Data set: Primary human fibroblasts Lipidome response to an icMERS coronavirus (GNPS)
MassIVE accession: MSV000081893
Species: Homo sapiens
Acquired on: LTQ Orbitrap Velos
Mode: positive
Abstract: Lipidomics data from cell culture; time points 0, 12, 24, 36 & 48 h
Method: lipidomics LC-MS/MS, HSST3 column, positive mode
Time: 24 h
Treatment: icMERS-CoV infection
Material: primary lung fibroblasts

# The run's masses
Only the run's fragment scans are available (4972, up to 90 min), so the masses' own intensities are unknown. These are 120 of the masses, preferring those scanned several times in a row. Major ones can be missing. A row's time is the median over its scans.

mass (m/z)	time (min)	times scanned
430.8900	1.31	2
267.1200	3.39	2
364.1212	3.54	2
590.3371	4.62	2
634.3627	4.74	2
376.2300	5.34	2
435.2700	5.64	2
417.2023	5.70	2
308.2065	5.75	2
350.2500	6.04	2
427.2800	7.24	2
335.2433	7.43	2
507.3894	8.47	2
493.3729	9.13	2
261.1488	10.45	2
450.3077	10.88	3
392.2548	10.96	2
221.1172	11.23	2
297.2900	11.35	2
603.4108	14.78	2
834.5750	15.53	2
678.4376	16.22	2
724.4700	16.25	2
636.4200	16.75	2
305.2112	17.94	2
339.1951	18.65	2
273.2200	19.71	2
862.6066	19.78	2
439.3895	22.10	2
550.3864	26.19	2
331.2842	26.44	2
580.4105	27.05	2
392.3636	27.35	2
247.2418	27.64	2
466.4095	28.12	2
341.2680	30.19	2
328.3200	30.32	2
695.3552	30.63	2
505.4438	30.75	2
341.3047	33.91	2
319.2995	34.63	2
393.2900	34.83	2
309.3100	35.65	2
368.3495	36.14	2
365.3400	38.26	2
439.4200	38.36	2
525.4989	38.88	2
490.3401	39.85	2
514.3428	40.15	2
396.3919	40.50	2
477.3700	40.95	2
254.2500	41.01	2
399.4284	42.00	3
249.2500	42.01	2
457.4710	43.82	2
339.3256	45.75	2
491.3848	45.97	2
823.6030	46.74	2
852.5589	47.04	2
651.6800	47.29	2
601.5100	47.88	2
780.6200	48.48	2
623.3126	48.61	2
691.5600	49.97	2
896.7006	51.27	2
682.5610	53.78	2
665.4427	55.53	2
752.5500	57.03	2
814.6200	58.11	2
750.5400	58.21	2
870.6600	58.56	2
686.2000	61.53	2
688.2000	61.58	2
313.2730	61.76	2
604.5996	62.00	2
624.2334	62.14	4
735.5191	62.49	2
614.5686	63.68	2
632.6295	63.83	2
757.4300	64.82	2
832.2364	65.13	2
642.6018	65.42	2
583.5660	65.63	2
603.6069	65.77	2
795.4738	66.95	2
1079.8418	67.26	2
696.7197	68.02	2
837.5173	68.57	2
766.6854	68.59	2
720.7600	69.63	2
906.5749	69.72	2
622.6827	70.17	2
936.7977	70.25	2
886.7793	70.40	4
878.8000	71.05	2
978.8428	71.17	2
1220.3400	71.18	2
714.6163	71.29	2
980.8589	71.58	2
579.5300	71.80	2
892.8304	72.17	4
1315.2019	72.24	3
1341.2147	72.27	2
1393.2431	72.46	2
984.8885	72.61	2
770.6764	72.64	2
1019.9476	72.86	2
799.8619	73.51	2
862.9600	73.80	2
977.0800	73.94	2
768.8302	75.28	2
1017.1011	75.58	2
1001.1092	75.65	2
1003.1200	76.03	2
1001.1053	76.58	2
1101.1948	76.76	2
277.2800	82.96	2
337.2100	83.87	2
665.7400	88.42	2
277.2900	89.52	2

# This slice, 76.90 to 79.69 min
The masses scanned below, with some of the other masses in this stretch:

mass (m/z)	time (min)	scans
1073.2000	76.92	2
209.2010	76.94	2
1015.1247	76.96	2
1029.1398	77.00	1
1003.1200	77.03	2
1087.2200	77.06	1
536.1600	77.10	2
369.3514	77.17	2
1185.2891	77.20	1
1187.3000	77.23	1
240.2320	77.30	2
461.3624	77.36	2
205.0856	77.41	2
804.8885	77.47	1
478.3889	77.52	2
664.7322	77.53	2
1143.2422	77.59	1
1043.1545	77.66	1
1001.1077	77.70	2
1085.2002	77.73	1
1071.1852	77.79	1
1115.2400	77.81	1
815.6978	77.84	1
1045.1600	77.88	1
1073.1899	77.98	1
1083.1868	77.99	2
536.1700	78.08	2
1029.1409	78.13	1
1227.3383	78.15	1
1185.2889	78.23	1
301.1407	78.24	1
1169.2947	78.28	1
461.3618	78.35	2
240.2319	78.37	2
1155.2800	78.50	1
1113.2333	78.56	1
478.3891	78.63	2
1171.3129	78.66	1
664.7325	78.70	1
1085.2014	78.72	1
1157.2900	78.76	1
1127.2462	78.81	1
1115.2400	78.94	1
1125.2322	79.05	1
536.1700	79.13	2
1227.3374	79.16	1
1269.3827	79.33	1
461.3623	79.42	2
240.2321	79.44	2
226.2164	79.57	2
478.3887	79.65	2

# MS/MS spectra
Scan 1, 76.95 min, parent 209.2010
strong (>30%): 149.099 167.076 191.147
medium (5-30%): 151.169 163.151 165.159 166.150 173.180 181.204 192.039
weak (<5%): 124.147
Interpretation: Ion formula C13H25N2+; adduct and structure open. A better scan would help confirm this. Some main peaks are unassigned, so the spectrum may be mixed.

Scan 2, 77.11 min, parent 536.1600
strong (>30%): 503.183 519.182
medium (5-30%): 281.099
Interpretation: Likely siloxane background ion. A better scan would help confirm this.

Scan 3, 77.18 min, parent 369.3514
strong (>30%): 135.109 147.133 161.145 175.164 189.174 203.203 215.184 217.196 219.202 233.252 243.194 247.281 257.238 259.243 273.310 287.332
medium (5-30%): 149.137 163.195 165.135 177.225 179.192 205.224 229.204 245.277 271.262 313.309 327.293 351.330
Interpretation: Tentative composition C27H45+. A better scan would help confirm this. Some main peaks are unassigned, so the spectrum may be mixed.

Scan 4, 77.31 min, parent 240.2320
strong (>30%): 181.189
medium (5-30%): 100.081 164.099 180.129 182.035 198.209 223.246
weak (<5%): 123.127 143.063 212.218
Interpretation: Ion formula C15H30NO+; adduct and structure open. A better scan would help confirm this. Some main peaks are unassigned, so the spectrum may be mixed.

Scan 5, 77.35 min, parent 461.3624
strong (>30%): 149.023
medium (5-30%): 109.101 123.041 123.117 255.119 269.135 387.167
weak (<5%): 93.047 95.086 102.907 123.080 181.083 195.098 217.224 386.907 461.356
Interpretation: C29H49O4+; most likely C29H48O4 as [M+H]+. No structure assigned. Likely class: Benzene and substituted derivatives. A better scan would help confirm this.
Structure candidates for C29H48O4 [M+H]+, most likely first:
  1-O-decyl 2-O-undecyl benzene-1,2-dicarboxylate, CCCCCCCCCCCOC(=O)c1ccccc1C(=O)OCCCCCCCCCC (0.22)
  CCCCCCCCCCCCCCOC(=O)c1ccccc1C(=O)OC(C(C)C)C(C)C (0.04)
  2-O-heptan-2-yl 1-O-tetradecyl benzene-1,2-dicarboxylate, CCCCCCCCCCCCCCOC(=O)c1ccccc1C(=O)OC(C)CCCCC (0.03)
  1-O-decyl 2-O-(9-methyldecyl) benzene-1,2-dicarboxylate, CCCCCCCCCCOC(=O)c1ccccc1C(=O)OCCCCCCCCC(C)C (0.03)
  none of these (0.68)
Fragment ions:
  95.086: C7H11+
  109.101: C8H13+
  123.117: C9H15+
  149.023: C8H5O3+

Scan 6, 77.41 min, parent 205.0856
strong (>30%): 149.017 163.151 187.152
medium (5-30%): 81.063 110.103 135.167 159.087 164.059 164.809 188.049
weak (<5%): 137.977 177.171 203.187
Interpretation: Tentative composition C12H13O3+. A better scan would help confirm this. Some main peaks are unassigned, so the spectrum may be mixed.

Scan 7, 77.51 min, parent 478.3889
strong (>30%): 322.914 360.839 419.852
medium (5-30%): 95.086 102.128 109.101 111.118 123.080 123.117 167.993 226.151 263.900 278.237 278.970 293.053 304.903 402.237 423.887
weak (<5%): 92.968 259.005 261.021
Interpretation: Low-mass fragments fit 111.118 C8H15+, 102.128 C6H16N+. No formula scored well. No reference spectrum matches.

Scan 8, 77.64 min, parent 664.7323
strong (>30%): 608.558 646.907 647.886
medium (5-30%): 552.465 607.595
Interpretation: Likely inorganic or metal-containing ion.

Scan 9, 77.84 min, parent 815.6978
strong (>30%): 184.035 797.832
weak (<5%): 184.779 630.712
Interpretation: Tentative composition C47H96N2O6P+.
Fragment ions:
  184.035: C4H11NO5P+

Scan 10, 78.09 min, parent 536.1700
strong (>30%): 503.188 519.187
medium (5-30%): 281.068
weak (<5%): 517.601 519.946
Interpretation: Likely siloxane background ion. A better scan would help confirm this.

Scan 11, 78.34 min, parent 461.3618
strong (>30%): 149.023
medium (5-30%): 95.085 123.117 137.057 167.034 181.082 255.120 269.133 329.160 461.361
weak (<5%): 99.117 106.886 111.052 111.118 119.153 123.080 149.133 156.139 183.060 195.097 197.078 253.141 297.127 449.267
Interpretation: C29H49O4+; most likely C29H48O4 as [M+H]+. No structure assigned. A better scan would help confirm this.
Fragment ions:
  95.085: C7H11+
  99.117: C7H15+
  111.118: C8H15+
  123.080: C8H11O+
  123.117: C9H15+
  149.023: C8H5O3+
  149.133: C11H17+
  167.034: C8H7O4+
  253.141: C14H21O4+
  461.361: C29H49O4+ (precursor)

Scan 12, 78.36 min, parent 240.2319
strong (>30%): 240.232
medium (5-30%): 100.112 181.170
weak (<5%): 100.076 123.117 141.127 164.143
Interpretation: Tentative composition C15H30NO+.
Fragment ions:
  100.076: C5H10NO+
  100.112: C6H14N+
  123.117: C9H15+
  141.127: C9H17O+
  240.232: C15H30NO+ (precursor)

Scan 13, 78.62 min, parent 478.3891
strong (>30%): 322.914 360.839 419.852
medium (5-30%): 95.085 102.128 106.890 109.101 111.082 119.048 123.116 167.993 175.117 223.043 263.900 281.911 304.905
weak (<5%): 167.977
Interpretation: Tentative composition C29H52NO4+. Another ion of the same compound would help confirm this. Some main peaks are unassigned, so the spectrum may be mixed.

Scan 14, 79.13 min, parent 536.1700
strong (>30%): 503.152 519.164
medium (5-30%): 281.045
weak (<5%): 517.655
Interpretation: Likely siloxane background ion. A better scan would help confirm this.

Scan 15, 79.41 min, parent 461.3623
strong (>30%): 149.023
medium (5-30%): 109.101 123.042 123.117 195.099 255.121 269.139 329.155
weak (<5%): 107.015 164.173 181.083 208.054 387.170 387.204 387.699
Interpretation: C29H49O4+; most likely C29H48O4 as [M+H]+. No structure assigned. Likely class: Benzene and substituted derivatives. A better scan would help confirm this.
Structure candidates for C29H48O4 [M+H]+, most likely first:
  1-O-decyl 2-O-undecyl benzene-1,2-dicarboxylate, CCCCCCCCCCCOC(=O)c1ccccc1C(=O)OCCCCCCCCCC (0.16)
  2-henicosoxycarbonylbenzoic acid, CCCCCCCCCCCCCCCCCCCCCOC(=O)c1ccccc1C(=O)O (0.06)
  1-O-decyl 2-O-(9-methyldecyl) benzene-1,2-dicarboxylate, CCCCCCCCCCOC(=O)c1ccccc1C(=O)OCCCCCCCCC(C)C (0.03)
  none of these (0.75)
Fragment ions:
  109.101: C8H13+
  123.117: C9H15+
  149.023: C8H5O3+

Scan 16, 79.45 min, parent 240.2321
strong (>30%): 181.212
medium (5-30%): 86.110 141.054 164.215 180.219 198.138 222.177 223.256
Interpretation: Tentative composition C15H30NO+. A better scan would help confirm this. Some main peaks are unassigned, so the spectrum may be mixed.

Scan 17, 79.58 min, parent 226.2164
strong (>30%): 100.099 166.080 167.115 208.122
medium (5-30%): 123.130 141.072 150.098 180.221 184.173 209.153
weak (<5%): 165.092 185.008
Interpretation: Tentative composition C14H28NO+. A better scan would help confirm this. Some main peaks are unassigned, so the spectrum may be mixed.

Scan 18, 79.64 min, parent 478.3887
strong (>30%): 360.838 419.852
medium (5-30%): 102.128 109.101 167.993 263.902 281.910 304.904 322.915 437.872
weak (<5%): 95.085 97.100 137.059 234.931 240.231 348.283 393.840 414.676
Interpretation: Tentative composition C29H52NO4+. A better scan would help confirm this. Some main peaks are unassigned, so the spectrum may be mixed.

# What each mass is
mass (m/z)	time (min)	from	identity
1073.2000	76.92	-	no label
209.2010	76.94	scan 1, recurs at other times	probably C13H25N2+ (the spectrum may be mixed) (perhaps background, or a peak's tail)
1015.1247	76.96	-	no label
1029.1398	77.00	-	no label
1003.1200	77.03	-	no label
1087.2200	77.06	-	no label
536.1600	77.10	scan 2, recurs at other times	probably a siloxane background ion (perhaps background, or a peak's tail)
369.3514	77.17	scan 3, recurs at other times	tentatively C27H45+ (the spectrum may be mixed) (perhaps background, or a peak's tail)
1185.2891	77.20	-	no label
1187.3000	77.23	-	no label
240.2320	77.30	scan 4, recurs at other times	probably C15H30NO+ (the spectrum may be mixed) (perhaps background, or a peak's tail)
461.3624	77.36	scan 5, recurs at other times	probably C29H48O4 [M+H]+ (perhaps background, or a peak's tail)
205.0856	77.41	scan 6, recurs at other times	tentatively C12H13O3+ (the spectrum may be mixed) (perhaps background, or a peak's tail)
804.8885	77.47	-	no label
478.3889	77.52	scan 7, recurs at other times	no label (perhaps background, or a peak's tail)
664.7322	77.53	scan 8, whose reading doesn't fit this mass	no label
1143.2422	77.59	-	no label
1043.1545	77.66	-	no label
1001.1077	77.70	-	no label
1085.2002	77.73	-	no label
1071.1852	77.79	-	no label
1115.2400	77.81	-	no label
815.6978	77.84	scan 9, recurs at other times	tentatively C47H96N2O6P+ (perhaps background, or a peak's tail)
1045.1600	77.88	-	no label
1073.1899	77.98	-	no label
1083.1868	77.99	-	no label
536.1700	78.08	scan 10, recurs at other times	probably a siloxane background ion (perhaps background, or a peak's tail)
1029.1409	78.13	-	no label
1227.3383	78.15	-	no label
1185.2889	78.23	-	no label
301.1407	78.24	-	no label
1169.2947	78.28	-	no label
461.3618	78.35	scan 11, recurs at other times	probably C29H48O4 [M+H]+ (perhaps background, or a peak's tail)
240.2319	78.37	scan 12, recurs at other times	tentatively C15H30NO+ (perhaps background, or a peak's tail)
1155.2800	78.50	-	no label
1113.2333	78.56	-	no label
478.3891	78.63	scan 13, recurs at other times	tentatively C29H52NO4+ (the spectrum may be mixed) (perhaps background, or a peak's tail)
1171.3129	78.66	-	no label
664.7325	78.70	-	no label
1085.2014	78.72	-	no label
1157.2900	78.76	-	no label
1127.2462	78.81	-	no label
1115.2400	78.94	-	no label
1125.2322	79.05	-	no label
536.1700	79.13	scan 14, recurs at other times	probably a siloxane background ion (perhaps background, or a peak's tail)
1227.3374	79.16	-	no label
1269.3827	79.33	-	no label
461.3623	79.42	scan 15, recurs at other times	probably C29H48O4 [M+H]+ (perhaps background, or a peak's tail)
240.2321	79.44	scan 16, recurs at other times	tentatively C15H30NO+ (the spectrum may be mixed) (perhaps background, or a peak's tail)
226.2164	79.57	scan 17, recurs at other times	tentatively C14H28NO+ (the spectrum may be mixed) (perhaps background, or a peak's tail)
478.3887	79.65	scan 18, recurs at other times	tentatively C29H52NO4+ (the spectrum may be mixed) (perhaps background, or a peak's tail)